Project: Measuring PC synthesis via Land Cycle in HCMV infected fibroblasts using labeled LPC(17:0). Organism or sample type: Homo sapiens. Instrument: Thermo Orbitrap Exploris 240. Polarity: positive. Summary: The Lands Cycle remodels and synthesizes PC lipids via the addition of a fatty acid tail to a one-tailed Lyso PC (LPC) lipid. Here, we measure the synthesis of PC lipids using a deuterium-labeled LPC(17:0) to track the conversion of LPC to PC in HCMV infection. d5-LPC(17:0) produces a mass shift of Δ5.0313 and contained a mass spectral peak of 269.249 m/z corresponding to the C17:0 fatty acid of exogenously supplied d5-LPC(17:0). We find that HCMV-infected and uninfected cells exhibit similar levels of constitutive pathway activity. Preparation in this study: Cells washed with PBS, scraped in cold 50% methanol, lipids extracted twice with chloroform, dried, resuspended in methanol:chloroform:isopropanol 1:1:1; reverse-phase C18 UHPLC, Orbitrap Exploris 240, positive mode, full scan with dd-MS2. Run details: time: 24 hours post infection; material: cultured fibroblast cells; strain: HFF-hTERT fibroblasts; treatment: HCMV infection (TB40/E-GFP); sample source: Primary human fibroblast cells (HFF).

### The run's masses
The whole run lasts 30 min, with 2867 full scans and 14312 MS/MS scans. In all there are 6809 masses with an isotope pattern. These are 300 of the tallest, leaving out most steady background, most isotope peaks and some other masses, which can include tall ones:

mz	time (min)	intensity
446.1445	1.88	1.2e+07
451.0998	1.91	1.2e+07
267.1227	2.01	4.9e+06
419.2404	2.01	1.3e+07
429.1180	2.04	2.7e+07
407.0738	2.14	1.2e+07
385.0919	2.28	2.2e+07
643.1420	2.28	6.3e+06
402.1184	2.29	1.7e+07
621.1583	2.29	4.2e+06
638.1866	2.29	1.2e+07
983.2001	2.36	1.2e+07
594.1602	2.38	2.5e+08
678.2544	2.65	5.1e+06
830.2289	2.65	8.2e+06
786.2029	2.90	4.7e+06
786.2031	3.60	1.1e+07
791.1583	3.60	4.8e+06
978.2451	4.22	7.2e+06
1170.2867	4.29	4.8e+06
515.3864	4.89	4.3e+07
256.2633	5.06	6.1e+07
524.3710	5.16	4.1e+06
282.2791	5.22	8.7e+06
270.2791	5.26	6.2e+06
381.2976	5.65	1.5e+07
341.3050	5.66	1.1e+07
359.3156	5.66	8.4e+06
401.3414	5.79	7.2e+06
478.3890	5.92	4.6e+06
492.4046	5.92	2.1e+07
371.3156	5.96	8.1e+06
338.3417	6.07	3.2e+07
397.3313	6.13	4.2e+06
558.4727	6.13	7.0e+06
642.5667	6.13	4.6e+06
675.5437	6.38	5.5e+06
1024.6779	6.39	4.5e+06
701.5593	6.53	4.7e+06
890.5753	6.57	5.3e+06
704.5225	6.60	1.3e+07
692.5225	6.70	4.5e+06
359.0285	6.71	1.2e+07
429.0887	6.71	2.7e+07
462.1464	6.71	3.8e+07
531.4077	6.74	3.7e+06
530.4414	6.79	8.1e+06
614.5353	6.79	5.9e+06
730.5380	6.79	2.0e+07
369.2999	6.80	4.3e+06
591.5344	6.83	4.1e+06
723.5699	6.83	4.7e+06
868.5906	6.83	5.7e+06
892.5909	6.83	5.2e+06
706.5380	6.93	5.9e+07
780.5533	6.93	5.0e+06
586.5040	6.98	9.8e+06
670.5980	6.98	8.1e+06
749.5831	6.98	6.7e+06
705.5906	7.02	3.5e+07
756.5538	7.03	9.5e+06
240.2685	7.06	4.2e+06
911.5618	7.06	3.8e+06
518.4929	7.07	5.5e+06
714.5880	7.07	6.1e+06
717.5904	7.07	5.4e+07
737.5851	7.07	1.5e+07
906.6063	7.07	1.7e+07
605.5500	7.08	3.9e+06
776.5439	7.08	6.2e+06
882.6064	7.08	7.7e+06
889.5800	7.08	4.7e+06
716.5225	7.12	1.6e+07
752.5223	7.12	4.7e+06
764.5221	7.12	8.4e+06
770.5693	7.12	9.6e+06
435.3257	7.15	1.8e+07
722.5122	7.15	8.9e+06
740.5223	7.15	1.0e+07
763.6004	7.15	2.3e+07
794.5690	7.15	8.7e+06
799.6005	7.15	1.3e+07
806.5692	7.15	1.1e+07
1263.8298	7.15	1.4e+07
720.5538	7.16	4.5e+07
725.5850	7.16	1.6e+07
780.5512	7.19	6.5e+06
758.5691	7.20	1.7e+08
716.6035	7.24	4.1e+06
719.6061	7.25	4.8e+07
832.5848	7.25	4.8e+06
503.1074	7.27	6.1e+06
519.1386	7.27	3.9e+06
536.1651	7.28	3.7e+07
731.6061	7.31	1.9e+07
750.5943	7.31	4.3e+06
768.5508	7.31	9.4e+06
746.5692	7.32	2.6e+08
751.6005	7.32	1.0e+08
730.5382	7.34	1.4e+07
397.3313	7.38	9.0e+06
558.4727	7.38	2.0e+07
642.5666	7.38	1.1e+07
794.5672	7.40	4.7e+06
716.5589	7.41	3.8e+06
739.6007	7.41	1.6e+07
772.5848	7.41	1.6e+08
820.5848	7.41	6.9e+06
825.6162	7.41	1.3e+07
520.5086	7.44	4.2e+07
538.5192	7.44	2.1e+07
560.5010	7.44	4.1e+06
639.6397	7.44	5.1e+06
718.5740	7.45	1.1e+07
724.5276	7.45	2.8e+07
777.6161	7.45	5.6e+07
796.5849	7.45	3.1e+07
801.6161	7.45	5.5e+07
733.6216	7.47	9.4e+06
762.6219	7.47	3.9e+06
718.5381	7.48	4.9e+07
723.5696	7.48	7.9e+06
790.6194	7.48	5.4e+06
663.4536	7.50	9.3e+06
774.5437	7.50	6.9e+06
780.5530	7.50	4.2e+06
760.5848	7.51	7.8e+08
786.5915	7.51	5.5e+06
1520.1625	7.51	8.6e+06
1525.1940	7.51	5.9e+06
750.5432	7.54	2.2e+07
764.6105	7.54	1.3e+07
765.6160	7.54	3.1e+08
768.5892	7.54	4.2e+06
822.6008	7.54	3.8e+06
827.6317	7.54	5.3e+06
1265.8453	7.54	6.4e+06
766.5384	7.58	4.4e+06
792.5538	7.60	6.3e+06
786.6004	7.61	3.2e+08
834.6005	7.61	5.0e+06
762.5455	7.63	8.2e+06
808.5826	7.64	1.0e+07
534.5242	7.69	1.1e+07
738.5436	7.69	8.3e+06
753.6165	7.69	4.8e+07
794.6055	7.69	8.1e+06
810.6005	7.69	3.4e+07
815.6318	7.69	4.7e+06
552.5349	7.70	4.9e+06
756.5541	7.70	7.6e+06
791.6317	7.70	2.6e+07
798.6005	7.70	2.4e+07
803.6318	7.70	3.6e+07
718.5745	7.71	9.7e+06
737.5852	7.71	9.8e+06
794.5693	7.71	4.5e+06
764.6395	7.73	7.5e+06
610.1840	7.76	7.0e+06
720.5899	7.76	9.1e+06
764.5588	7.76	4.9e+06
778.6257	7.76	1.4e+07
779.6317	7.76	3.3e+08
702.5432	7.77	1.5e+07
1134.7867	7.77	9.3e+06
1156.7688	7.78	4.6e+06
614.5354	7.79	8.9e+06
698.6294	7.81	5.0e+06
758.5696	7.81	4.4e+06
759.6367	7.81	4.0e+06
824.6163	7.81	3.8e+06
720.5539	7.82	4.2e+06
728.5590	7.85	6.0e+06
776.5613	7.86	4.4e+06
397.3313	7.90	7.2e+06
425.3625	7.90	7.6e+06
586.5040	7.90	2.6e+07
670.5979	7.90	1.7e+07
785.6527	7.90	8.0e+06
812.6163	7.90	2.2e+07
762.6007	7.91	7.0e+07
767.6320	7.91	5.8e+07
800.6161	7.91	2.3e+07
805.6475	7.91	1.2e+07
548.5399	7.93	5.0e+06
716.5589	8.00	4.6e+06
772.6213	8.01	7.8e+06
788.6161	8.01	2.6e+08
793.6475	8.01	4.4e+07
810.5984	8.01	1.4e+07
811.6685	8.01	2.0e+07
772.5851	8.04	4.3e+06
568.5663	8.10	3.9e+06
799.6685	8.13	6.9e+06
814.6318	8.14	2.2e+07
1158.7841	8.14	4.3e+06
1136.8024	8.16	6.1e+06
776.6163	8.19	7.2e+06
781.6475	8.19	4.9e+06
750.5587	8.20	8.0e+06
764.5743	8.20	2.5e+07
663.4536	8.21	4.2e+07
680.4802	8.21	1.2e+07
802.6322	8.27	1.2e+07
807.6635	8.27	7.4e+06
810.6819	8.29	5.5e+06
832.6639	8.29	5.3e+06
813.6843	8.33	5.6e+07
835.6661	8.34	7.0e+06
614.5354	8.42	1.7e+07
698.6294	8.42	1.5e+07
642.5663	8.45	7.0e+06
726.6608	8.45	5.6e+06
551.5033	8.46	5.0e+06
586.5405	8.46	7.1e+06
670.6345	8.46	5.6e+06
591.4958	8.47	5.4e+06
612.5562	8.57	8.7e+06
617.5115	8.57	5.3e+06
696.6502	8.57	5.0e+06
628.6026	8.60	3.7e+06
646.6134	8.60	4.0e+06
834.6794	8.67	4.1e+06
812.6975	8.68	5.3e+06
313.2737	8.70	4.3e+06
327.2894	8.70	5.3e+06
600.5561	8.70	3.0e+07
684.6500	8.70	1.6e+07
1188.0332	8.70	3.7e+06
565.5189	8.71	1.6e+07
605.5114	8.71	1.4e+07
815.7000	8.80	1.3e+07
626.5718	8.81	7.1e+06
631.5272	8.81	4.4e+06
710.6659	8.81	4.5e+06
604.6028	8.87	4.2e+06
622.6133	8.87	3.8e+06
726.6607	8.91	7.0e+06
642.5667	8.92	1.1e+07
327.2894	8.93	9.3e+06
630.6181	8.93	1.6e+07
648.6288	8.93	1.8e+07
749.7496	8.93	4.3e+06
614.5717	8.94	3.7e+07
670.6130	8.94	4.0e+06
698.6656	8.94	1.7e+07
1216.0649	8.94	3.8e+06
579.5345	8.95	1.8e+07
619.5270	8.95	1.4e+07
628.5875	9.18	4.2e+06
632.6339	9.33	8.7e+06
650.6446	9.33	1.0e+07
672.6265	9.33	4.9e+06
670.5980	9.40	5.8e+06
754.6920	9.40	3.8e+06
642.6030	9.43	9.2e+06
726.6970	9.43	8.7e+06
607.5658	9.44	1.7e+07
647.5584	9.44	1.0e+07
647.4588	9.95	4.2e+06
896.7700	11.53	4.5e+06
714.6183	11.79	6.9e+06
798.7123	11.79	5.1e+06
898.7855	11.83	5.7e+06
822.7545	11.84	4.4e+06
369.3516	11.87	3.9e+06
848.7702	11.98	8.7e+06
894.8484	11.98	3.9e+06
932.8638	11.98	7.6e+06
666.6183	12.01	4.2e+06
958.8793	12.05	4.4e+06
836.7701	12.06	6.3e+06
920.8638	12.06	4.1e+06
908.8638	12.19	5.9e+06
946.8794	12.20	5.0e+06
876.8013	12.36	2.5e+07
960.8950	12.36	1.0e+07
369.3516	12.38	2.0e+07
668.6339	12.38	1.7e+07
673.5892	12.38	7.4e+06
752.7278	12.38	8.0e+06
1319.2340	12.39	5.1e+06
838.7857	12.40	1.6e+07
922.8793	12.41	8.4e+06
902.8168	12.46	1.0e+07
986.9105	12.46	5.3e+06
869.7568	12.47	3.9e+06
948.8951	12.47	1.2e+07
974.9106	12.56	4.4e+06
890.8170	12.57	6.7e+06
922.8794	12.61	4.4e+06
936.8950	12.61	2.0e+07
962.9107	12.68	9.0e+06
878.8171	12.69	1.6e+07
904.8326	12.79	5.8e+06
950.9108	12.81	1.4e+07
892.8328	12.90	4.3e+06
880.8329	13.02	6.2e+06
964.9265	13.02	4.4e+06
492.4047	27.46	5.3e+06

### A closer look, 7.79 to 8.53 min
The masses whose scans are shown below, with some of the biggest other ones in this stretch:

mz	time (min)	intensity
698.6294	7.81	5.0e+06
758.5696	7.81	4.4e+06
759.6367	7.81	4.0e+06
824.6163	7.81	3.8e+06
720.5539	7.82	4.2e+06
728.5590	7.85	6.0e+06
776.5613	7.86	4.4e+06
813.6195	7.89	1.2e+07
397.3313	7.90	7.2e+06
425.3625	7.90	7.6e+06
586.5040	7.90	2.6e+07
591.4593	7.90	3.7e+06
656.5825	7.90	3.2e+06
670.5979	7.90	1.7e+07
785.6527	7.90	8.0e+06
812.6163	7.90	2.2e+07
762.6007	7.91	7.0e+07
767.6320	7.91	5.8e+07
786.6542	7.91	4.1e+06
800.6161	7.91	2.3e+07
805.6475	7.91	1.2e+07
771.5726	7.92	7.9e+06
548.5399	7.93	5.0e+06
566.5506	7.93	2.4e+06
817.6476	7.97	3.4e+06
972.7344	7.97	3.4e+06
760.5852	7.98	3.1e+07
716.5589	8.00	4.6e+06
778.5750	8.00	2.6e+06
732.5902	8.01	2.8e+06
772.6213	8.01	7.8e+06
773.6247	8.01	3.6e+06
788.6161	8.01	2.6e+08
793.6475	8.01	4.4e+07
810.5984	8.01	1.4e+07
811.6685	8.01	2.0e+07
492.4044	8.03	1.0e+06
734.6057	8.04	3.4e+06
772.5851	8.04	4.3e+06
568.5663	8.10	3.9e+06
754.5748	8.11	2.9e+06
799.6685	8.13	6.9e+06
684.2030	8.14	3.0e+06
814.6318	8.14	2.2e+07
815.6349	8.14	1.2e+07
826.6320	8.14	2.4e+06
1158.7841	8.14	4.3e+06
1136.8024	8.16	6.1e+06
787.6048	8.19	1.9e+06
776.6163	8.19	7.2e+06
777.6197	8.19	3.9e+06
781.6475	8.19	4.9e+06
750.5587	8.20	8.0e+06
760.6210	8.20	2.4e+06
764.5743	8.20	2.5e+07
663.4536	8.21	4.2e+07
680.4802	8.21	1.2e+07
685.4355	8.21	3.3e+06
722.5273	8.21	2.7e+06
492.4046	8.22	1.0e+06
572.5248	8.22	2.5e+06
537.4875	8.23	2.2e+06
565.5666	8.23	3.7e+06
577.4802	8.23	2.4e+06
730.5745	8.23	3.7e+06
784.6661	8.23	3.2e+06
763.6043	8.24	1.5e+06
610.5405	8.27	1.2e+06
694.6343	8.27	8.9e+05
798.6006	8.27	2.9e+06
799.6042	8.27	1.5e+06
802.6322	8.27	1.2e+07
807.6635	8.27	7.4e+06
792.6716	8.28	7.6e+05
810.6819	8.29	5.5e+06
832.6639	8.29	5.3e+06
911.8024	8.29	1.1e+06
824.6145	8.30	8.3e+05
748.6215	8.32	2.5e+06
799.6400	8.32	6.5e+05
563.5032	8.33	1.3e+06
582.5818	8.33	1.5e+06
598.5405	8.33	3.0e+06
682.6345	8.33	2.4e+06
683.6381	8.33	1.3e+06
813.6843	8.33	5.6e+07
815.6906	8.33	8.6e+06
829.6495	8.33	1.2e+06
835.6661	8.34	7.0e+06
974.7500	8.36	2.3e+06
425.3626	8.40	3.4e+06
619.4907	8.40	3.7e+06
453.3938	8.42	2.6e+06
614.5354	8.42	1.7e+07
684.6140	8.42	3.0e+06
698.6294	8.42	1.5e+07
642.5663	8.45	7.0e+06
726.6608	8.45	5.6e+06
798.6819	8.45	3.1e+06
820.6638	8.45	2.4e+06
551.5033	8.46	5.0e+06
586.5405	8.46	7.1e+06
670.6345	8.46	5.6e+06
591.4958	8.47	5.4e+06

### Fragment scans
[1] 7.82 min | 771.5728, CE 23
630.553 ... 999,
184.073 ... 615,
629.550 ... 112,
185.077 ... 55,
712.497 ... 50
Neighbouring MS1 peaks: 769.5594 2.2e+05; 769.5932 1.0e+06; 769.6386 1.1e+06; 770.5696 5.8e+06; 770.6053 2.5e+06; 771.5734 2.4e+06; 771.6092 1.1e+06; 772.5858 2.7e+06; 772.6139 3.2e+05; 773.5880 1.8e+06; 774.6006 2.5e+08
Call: Ion formula C43H81NO8P+; adduct and structure open. The selected precursor is its M+1 isotope peak.

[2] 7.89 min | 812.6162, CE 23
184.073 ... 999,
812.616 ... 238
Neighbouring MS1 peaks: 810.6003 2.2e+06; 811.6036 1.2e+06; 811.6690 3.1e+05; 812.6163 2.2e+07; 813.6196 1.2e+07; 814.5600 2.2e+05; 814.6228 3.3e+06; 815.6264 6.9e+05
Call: Ion C46H87NO8P+, likely [M+H]+ of C46H86NO8P; structure open. Class: Glycerophospholipids.
Peaks:
812.616 C46H87NO8P+ precursor
184.073 C5H15NO4P+

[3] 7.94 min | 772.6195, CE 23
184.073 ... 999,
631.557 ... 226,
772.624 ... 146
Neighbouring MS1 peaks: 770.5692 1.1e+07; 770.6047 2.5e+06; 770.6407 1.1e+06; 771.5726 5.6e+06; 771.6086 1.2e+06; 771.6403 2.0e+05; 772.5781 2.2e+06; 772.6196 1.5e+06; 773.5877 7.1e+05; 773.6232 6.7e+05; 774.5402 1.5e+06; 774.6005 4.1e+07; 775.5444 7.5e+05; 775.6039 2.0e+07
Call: [M+H]+ of PC O-36:2, C44H86NO7P.
Peaks:
772.624 C44H87NO7P+ precursor
184.073 C5H15NO4P+

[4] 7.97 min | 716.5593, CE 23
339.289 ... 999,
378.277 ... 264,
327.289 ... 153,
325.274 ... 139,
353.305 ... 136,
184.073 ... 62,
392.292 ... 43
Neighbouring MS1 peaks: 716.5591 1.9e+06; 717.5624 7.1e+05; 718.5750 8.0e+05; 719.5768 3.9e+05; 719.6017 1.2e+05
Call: Ion formula C40H79NO7P+; adduct and structure open. Class: Glycerophospholipids.
Peaks:
392.292 C20H43NO4P+
378.277 C19H41NO4P+
353.305 C22H41O3+
339.289 C21H39O3+
327.289 C20H39O3+
325.274 C20H37O3+
184.073 C5H15NO4P+

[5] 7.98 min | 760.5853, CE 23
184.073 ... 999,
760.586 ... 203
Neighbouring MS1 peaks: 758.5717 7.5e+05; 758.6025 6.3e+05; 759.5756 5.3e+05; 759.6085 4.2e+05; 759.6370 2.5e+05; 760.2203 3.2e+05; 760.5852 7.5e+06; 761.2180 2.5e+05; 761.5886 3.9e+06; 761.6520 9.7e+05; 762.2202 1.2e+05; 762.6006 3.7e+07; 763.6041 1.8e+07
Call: Ion C42H83NO8P+, likely [M+H]+ of C42H82NO8P; structure open. Class: Glycerophospholipids. A better scan would help confirm this.
Peaks:
760.586 C42H83NO8P+ precursor
184.073 C5H15NO4P+

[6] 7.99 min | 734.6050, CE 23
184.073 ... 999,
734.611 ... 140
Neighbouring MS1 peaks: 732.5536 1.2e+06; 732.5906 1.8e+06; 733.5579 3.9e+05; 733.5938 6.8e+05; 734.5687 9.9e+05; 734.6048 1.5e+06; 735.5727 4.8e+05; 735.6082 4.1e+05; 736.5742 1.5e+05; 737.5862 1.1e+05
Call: Ion C41H85NO7P+, likely [M+H]+ of C41H84NO7P; structure open. Class: Glycerophospholipids.
Peaks:
734.611 C41H85NO7P+ precursor
184.073 C5H15NO4P+

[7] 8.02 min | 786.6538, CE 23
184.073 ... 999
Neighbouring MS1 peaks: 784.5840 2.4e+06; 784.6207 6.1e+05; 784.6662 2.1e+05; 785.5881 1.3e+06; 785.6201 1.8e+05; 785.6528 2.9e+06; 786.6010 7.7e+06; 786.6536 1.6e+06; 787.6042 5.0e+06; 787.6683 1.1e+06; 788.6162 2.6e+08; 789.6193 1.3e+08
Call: Probably SM 40:2;O2, C45H89N2O6P, as [M+H]+. The selected precursor is its M+1 isotope peak. The spectrum may be mixed.

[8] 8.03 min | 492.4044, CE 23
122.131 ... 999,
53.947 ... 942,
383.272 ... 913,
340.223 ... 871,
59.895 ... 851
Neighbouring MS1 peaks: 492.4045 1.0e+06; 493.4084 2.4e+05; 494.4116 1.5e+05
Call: Tentative composition C30H54NO4+. A better scan would help confirm this. Some main peaks are unassigned, so the spectrum may be mixed.

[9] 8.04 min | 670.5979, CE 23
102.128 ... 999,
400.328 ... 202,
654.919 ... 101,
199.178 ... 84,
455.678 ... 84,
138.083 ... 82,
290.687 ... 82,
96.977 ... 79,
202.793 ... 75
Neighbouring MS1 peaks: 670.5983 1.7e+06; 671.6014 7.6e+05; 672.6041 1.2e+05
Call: Ion formula C40H80NO6+; adduct and structure open. Class: Glycerolipids. A better scan would help confirm this.

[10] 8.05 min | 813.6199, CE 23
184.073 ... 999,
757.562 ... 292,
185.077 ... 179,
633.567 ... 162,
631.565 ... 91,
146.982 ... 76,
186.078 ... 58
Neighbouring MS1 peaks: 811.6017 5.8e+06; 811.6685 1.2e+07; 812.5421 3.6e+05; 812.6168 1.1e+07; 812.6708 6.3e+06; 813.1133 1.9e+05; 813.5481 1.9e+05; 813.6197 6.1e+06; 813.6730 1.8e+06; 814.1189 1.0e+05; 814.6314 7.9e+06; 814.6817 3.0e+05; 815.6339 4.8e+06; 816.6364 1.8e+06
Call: [M+H]+ of PC 38:3, C46H86NO8P. The selected precursor is its M+1 isotope peak.

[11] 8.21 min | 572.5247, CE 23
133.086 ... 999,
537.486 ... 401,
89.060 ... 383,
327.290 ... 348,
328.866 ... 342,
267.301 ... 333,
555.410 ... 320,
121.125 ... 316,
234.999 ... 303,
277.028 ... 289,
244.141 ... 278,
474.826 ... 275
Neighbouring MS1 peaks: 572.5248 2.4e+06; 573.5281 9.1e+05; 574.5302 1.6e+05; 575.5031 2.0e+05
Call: Tentative composition C34H70NO5+.

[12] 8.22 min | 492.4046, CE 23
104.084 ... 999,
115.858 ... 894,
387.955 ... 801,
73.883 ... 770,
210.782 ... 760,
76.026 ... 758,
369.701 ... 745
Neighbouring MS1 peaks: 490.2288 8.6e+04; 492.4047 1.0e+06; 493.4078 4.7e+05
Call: Tentative composition C30H54NO4+. A better scan would help confirm this. Some main peaks are unassigned, so the spectrum may be mixed.

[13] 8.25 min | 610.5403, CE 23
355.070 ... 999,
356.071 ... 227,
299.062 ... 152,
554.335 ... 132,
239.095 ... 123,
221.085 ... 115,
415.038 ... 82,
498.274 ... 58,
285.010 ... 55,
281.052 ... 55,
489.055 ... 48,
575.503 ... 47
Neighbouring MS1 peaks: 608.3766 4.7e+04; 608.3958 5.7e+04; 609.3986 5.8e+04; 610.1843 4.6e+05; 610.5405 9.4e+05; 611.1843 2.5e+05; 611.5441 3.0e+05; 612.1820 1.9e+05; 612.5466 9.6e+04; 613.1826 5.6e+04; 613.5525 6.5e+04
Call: Likely siloxane background ion.

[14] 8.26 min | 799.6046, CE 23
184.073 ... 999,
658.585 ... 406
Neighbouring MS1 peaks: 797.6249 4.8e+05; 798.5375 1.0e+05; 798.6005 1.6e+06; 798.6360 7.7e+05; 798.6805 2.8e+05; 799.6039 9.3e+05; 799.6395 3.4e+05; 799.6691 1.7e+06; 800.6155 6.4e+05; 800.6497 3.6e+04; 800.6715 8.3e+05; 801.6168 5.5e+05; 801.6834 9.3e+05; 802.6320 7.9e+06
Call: Ion formula C45H85NO8P+; adduct and structure open. Class: Glycerophospholipids. The selected precursor is its M+1 isotope peak. The spectrum may be mixed.

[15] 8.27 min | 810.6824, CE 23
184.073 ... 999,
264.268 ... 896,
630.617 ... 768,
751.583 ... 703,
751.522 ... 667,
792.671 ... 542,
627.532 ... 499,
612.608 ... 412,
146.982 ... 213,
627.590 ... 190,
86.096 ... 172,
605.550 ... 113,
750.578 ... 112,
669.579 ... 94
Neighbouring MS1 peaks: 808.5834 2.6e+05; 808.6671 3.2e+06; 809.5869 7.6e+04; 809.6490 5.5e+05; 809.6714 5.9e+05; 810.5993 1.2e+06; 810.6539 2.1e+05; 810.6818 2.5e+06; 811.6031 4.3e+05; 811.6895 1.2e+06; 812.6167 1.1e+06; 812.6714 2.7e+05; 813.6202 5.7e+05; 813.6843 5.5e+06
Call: [M+H]+ of HexCer 18:1;O2/24:1, C48H91NO8 (rule-based lipid annotation).
Peaks:
792.671 C48H90NO7+ loss of H2O
630.617 C42H80NO2+
612.608 C42H78NO+
605.550 C39H73O4+
264.268 C18H34N+

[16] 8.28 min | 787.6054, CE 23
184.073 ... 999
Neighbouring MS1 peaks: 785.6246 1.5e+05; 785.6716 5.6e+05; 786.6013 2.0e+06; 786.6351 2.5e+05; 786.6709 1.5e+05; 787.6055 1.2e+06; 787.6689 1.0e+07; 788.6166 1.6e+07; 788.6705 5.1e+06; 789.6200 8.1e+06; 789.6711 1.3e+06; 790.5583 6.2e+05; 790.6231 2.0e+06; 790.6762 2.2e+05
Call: Ion formula C44H85NO8P+; adduct and structure open. Class: Glycerophospholipids. The selected precursor is its M+1 isotope peak. The spectrum may be mixed.

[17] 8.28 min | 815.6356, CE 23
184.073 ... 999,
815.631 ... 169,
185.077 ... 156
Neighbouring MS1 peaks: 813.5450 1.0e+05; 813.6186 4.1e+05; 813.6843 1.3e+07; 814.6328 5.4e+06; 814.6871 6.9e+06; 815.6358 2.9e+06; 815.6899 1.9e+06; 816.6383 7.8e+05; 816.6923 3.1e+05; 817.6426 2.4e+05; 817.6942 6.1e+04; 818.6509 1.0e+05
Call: [M+H]+ of PC 38:2, C46H88NO8P. The selected precursor is its M+1 isotope peak.

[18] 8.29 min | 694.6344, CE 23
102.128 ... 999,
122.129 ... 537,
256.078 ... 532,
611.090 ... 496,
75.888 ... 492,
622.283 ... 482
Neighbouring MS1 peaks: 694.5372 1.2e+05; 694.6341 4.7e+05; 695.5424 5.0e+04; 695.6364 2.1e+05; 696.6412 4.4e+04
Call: Tentative composition C43H84NO5+.

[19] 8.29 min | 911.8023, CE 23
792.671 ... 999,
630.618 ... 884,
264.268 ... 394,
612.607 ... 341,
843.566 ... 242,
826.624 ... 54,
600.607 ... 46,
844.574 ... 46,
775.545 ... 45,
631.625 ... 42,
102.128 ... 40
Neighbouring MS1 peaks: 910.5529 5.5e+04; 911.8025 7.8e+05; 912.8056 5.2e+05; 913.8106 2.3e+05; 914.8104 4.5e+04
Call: Tentative composition C54H107N2O8+.

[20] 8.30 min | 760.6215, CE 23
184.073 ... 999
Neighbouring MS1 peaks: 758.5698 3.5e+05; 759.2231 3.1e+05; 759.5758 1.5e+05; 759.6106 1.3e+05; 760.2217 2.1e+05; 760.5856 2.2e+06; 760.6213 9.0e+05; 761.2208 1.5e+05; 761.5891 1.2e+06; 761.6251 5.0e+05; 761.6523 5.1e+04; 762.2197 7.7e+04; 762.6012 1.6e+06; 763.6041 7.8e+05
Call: Probably PC O-35:1, C43H86NO7P, as [M+H]+. The spectrum may be mixed.
Peaks:
184.073 C5H15NO4P+

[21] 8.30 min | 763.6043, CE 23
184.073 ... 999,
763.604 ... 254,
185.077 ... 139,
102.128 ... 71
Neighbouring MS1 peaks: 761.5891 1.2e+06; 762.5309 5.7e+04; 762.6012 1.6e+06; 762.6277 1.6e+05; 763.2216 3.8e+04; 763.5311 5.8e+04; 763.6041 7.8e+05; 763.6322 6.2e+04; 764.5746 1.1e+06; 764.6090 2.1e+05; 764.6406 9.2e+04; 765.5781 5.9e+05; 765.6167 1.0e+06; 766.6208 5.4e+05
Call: Tentatively the lipid PC 34:0 (C42H84NO8P, [M+H]+). The selected precursor is its M+1 isotope peak.

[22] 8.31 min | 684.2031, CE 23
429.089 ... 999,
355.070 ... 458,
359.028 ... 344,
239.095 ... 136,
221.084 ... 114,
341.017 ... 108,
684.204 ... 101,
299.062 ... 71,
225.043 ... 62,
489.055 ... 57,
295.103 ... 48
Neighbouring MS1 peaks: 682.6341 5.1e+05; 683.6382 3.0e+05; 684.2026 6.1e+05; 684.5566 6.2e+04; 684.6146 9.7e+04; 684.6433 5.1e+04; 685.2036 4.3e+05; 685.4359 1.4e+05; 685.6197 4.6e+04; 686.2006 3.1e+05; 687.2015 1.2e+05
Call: Likely siloxane background ion.

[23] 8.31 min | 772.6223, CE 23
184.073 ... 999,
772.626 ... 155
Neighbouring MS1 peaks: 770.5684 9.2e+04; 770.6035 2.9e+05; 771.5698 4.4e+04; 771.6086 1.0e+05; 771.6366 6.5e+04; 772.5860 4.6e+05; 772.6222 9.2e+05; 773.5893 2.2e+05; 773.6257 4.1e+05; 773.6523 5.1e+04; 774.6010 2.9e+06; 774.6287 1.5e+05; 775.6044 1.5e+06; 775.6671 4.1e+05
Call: Probably PC O-36:2, C44H86NO7P, as [M+H]+.
Peaks:
772.626 C44H87NO7P+ precursor
184.073 C5H15NO4P+

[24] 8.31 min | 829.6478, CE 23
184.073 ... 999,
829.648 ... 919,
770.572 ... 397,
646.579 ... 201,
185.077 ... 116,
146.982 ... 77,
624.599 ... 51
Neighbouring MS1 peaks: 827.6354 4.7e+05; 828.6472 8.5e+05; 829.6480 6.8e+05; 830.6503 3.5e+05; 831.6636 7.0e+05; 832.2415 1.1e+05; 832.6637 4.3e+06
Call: Tentative composition C47H91NO8P+.

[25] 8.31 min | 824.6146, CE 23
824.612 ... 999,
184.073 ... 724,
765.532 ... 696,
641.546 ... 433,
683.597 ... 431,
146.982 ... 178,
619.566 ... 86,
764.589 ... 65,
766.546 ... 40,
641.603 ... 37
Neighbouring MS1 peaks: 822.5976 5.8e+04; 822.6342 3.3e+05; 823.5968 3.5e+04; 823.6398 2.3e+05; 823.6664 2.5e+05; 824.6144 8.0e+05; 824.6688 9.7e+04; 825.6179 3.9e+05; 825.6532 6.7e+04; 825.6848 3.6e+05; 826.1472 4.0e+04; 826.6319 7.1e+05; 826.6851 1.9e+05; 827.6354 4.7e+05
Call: Tentative composition C45H88NNaO8P+. Class: Glycerophospholipids.
Peaks:
824.612 C45H88NNaO8P+ precursor
641.546 C40H74NaO4+
619.566 C40H75O4+
146.982 C2H5NaO4P+

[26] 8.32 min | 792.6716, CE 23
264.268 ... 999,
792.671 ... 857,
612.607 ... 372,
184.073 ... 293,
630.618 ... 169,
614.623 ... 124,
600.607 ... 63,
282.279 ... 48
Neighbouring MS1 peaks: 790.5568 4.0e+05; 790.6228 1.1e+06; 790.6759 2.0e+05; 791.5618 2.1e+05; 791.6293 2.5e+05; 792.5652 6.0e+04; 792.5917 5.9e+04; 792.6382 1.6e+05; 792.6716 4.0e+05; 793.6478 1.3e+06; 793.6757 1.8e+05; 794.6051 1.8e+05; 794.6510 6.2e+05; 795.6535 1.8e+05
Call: Comes out with scan 15, and together they fit one molecule, C48H91NO8, as [M+H]+ there and [M+H-H2O]+ here. Tentatively the lipid HexCer 42:2;O2 (C48H91NO8, [M+H-H2O]+).
Peaks:
792.671 C48H90NO7+ precursor
630.618 C42H80NO2+
614.623 C42H80NO+
612.607 C42H78NO+
600.607 C41H78NO+
282.279 C18H36NO+
264.268 C18H34N+

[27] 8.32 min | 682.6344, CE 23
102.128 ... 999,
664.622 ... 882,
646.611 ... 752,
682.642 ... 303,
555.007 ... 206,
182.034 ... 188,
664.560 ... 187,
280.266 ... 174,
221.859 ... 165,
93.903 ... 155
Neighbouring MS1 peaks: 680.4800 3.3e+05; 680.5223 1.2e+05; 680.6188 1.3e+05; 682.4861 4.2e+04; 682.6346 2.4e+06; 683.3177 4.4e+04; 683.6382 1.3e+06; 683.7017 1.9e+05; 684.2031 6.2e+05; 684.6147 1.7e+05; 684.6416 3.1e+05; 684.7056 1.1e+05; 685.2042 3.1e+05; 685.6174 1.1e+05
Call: Tentatively the lipid Cer 42:1;O4 (C42H83NO5, [M+H]+).
Peaks:
682.642 C42H84NO5+ precursor
664.622 C42H82NO4+ loss of H2O
102.128 C6H16N+

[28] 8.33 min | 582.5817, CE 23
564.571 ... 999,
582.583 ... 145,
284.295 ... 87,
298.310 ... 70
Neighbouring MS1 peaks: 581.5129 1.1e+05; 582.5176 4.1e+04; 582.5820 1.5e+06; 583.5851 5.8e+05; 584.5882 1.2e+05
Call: Tentatively the lipid Cer 37:0;O2 (C37H75NO3, [M+H]+).
Peaks:
582.583 C37H76NO3+ precursor
564.571 C37H74NO2+ loss of H2O
298.310 C19H40NO+
284.295 C18H38NO+

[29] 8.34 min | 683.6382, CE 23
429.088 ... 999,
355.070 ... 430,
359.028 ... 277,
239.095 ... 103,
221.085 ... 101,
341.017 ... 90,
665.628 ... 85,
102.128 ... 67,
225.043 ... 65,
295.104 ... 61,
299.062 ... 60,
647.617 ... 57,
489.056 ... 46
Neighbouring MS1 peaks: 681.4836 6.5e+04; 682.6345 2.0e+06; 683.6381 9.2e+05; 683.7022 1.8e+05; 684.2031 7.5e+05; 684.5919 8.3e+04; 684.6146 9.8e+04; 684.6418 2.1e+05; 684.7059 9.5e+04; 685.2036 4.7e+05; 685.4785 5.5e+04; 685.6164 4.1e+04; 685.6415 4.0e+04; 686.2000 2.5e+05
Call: Ion formula C42H84NO5+; adduct and structure open. The selected precursor is its M+1 isotope peak. The spectrum may be mixed.

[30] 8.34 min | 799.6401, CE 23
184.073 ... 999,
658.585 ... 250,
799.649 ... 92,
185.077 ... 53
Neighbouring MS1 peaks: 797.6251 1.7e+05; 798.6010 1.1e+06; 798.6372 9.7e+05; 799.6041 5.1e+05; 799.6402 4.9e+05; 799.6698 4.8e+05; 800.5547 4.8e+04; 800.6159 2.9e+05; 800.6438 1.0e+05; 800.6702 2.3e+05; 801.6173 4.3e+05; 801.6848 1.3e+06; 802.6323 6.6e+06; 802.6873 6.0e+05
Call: [M+H]+ of PC O-38:3, C46H88NO7P. The selected precursor is its M+1 isotope peak. The spectrum may be mixed.

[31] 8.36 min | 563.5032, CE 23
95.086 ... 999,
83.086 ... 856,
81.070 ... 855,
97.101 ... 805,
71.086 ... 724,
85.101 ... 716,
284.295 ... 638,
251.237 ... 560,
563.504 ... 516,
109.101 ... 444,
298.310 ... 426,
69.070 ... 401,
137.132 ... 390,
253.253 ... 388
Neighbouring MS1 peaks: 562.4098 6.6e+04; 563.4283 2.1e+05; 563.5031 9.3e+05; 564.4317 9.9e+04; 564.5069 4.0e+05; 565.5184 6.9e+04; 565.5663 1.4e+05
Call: Tentative composition C36H67O4+.
Peaks:
563.504 C36H67O4+ precursor
253.253 C17H33O+
251.237 C17H31O+
137.132 C10H17+
109.101 C8H13+
97.101 C7H13+
95.086 C7H11+
85.101 C6H13+
83.086 C6H11+
81.070 C6H9+
71.086 C5H11+
69.070 C5H9+

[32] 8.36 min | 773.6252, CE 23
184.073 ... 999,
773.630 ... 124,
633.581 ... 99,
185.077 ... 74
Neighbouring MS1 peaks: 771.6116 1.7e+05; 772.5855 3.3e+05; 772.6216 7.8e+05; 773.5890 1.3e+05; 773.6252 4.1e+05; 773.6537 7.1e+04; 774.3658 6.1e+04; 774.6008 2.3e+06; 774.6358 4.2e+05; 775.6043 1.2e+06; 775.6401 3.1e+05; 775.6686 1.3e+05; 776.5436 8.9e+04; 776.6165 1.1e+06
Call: Probably PC O-36:2, C44H86NO7P, as [M+H]+. The selected precursor is its M+1 isotope peak.

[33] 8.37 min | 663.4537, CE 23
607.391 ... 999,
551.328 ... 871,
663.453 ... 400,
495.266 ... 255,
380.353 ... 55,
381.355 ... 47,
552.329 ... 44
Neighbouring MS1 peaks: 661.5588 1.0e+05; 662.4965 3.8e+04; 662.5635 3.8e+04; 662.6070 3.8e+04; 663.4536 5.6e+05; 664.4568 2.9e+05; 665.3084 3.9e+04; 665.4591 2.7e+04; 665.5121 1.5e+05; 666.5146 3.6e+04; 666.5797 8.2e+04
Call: [M+H]+ of C42H63O4P, probably Tris(2,4-di-tert-butylphenyl)phosphate, CC(C)(C)c1ccc(OP(=O)(Oc2ccc(C(C)(C)C)cc2C(C)(C)C)Oc2ccc(C(C)(C)C)cc2C(C)(C)C)c(C(C)(C)C)c1. Class: Organic phosphoric acids and derivatives.
Peaks:
663.453 C42H64O4P+ precursor
607.391 C38H56O4P+ loss of C4H8
551.328 C34H48O4P+
495.266 C30H40O4P+
Possible structures for C42H63O4P [M+H]+ (probability):
78% Tris(2,4-di-tert-butylphenyl)phosphate, CC(C)(C)c1ccc(OP(=O)(Oc2ccc(C(C)(C)C)cc2C(C)(C)C)Oc2ccc(C(C)(C)C)cc2C(C)(C)C)c(C(C)(C)C)c1
22% not listed

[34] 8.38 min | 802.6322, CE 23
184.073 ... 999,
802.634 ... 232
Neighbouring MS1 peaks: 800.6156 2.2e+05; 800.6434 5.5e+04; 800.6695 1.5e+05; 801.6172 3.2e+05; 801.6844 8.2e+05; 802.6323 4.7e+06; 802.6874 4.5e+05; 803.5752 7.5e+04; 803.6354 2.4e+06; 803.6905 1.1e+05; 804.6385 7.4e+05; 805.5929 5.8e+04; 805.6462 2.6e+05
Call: [M+H]+ of PC 37:1, C45H88NO8P.
Peaks:
802.634 C45H89NO8P+ precursor
184.073 C5H15NO4P+

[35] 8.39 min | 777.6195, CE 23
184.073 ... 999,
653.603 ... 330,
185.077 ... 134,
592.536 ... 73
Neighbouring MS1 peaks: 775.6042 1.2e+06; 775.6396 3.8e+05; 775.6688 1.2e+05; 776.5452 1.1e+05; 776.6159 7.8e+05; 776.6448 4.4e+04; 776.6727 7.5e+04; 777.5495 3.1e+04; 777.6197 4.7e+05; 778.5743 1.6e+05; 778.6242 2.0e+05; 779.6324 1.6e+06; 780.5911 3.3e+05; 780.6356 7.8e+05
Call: [M+H]+ of PC 35:0, C43H86NO8P. The selected precursor is its M+1 isotope peak.

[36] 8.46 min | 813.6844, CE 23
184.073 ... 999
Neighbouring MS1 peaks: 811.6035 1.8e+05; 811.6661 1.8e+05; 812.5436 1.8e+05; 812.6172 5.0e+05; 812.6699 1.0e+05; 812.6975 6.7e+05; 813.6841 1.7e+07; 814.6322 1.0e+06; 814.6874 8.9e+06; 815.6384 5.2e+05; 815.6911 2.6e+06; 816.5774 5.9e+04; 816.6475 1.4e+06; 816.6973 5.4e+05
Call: Probably SM 42:2;O2, C47H93N2O6P, as [M+H]+.
Peaks:
184.073 C5H15NO4P+

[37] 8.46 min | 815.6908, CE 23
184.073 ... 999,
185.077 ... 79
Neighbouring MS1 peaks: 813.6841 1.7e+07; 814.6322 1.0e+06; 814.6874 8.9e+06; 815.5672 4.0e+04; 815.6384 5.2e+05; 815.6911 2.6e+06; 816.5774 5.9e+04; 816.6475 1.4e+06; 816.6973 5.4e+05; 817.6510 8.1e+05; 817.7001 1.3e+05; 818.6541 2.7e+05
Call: Probably SM 42:2;O2, C47H93N2O6P, as [M+H]+. The selected precursor is its M+2 isotope peak.

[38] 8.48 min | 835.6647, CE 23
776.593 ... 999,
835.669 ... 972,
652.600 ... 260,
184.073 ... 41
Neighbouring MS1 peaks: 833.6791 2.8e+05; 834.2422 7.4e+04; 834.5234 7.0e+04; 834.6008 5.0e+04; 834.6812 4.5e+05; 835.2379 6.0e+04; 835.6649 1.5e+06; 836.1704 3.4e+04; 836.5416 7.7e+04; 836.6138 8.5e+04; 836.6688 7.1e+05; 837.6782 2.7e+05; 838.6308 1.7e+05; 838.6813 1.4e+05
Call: Appears at about the same time as scan 36, and the two masses fit one molecule, C47H93N2O6P, as [M+H]+ there and [M+Na]+ here. [M+Na]+ of SM 42:2;O2, C47H93N2O6P.
Peaks:
835.669 C47H93N2NaO6P+ precursor
776.593 C44H84NNaO6P+ loss of C3H9N
652.600 C42H79NNaO2+

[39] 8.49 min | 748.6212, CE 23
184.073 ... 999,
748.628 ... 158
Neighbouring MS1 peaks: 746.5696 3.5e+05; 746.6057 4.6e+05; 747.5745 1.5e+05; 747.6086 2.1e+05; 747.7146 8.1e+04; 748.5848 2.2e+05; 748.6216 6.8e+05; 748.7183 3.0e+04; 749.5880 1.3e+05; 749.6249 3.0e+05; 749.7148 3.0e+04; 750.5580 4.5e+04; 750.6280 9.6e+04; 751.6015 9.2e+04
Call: Probably PC O-34:0, C42H86NO7P, as [M+H]+.
Peaks:
748.628 C42H87NO7P+ precursor
184.073 C5H15NO4P+

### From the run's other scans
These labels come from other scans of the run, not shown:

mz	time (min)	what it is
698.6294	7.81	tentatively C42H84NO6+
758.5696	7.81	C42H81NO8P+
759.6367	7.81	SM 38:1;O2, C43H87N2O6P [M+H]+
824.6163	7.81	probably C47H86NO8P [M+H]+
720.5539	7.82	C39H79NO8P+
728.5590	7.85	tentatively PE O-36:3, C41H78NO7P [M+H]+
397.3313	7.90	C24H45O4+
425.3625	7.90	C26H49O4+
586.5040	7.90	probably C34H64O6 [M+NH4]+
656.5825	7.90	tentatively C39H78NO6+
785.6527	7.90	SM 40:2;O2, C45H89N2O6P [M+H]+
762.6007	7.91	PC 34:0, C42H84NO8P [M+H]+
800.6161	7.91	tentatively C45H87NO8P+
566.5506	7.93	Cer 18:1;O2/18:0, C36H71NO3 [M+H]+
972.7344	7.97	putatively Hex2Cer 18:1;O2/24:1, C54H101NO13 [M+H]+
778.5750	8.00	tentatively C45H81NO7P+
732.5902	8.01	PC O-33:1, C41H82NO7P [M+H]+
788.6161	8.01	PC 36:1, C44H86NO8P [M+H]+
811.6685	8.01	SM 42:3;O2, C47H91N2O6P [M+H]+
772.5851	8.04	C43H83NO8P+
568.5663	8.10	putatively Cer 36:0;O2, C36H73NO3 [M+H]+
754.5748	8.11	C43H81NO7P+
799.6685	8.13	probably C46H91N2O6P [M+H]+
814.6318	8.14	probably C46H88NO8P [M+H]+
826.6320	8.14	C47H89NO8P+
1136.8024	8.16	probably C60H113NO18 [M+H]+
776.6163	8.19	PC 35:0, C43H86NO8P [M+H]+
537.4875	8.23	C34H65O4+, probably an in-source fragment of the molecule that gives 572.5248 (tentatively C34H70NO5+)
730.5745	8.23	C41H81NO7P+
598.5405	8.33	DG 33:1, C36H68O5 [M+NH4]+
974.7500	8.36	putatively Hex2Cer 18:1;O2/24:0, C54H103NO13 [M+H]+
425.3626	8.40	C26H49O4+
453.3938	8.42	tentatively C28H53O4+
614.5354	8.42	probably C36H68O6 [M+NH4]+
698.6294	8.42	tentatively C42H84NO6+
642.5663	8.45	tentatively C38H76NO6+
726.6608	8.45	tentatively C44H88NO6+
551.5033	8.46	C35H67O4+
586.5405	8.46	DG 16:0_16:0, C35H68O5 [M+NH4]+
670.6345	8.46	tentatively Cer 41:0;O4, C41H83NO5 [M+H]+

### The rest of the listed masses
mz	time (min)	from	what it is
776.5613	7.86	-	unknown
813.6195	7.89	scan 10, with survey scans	probably an isotope peak of 812.6163
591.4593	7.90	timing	probably [M+Na]+ of the molecule that gives 586.5040 (C34H64O6)
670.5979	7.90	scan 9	probably C40H80NO6+
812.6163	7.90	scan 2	probably C46H86NO8P [M+H]+
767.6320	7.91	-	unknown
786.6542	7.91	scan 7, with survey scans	probably an isotope peak of 785.6527
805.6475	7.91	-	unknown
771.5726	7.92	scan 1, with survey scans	probably an isotope peak of 770.5692
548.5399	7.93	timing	probably [M+H-H2O]+ of the molecule that gives 566.5506 (Cer 18:1;O2/18:0)
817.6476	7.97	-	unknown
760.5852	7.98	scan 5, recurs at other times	probably C42H82NO8P [M+H]+ (perhaps background, or a peak's tail)
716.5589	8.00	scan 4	C40H79NO7P+
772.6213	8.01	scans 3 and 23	PC O-36:2, C44H86NO7P [M+H]+
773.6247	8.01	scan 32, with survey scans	probably an isotope peak of 772.6213
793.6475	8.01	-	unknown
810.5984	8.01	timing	probably [M+Na]+ of the molecule that gives 788.6161 (PC 36:1)
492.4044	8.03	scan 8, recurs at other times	tentatively C30H54NO4+ (the spectrum may be mixed) (perhaps background, or a peak's tail)
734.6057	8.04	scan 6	probably C41H84NO7P [M+H]+
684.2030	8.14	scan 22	probably a siloxane background ion
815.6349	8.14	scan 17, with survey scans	probably an isotope peak of 814.6318
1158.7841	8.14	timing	probably [M+Na]+ of the molecule that gives 1136.8024 (C60H113NO18)
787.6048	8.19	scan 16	perhaps an isotope peak of C44H85NO8P+
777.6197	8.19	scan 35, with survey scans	probably an isotope peak of 776.6163
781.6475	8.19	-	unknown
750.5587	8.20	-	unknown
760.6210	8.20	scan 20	likely PC O-35:1, C43H86NO7P [M+H]+ (the spectrum may be mixed)
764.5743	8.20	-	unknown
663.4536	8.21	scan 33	likely Tris(2,4-di-tert-butylphenyl)phosphate, C42H63O4P [M+H]+, usually a lab contaminant
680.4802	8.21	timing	probably [M+NH4]+ of the molecule that gives 663.4536 (likely Tris(2,4-di-tert-butylphenyl)phosphate), usually a lab contaminant
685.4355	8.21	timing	probably [M+Na]+ of the molecule that gives 663.4536 (likely Tris(2,4-di-tert-butylphenyl)phosphate), usually a lab contaminant
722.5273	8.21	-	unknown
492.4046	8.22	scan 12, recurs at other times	tentatively C30H54NO4+ (the spectrum may be mixed) (perhaps background, or a peak's tail)
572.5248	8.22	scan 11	tentatively C34H70NO5+
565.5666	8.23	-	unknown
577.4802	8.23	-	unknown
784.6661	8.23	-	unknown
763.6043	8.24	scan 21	perhaps an isotope peak of C42H85NO8P+
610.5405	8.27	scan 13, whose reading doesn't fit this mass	unknown
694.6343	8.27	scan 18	tentatively C43H84NO5+
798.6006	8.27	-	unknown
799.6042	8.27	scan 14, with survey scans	probably an isotope peak of 798.6006
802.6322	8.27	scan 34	PC 37:1, C45H88NO8P [M+H]+
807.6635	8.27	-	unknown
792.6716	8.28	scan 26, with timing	probably [M+H-H2O]+ of the molecule that gives 810.6819 (HexCer 18:1;O2/24:1)
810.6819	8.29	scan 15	HexCer 18:1;O2/24:1, C48H91NO8 [M+H]+
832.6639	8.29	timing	probably [M+Na]+ of the molecule that gives 810.6819 (HexCer 18:1;O2/24:1)
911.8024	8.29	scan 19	tentatively C54H107N2O8+
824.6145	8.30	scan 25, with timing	probably [M+Na]+ of the molecule that gives 802.6322 (PC 37:1)
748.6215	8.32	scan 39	likely PC O-34:0, C42H86NO7P [M+H]+
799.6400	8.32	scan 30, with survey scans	probably an isotope peak of 798.6368
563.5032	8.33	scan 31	tentatively C36H67O4+
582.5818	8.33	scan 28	tentatively Cer 37:0;O2, C37H75NO3 [M+H]+
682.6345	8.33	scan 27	tentatively Cer 42:1;O4, C42H83NO5 [M+H]+
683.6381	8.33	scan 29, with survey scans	probably an isotope peak of 682.6345
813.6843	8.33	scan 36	likely SM 42:2;O2, C47H93N2O6P [M+H]+
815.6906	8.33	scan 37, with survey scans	probably an isotope peak of 813.6843
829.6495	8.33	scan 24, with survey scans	probably an isotope peak of 828.6476
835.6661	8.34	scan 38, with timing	probably [M+Na]+ of the molecule that gives 813.6843 (likely SM 42:2;O2)
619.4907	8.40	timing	probably [M+Na]+ of the molecule that gives 614.5354 (C36H68O6)
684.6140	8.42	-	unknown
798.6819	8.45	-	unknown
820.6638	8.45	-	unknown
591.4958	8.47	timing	probably [M+Na]+ of the molecule that gives 586.5405 (DG 16:0_16:0)

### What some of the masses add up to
- At 7.90 min, 2 masses probably come from one molecule, C34H64O6: 586.5040 [M+NH4]+ and 591.4593 [M+Na]+.
- At 7.93 min, 2 masses probably come from one molecule, Cer 18:1;O2/18:0 (C36H71NO3): 566.5506 [M+H]+ and 548.5399 [M+H-H2O]+.
- At 8.01 min, 2 masses probably come from one molecule, PC 36:1 (C44H86NO8P): 788.6161 [M+H]+ and 810.5984 [M+Na]+.
- At 8.16 min, 2 masses probably come from one molecule, C60H113NO18: 1136.8024 [M+H]+ and 1158.7841 [M+Na]+.
- At 8.21 min, 3 masses probably come from one molecule, likely Tris(2,4-di-tert-butylphenyl)phosphate (C42H63O4P), usually a lab contaminant: 663.4536 [M+H]+, 685.4355 [M+Na]+ and 680.4802 [M+NH4]+.
- At 8.27 min, 2 masses probably come from one molecule, PC 37:1 (C45H88NO8P): 802.6322 [M+H]+ and 824.6145 [M+Na]+.
- At 8.29 min, 3 masses probably come from one molecule, HexCer 18:1;O2/24:1 (C48H91NO8): 810.6819 [M+H]+, 832.6639 [M+Na]+ and 792.6716 [M+H-H2O]+.
- At 8.33 min, 2 masses probably come from one molecule, likely SM 42:2;O2 (C47H93N2O6P): 813.6843 [M+H]+ and 835.6661 [M+Na]+.
- At 8.42 min, 2 masses probably come from one molecule, C36H68O6: 614.5354 [M+NH4]+ and 619.4907 [M+Na]+.
- At 8.46 min, 2 masses probably come from one molecule, DG 16:0_16:0 (C35H68O5): 586.5405 [M+NH4]+ and 591.4958 [M+Na]+.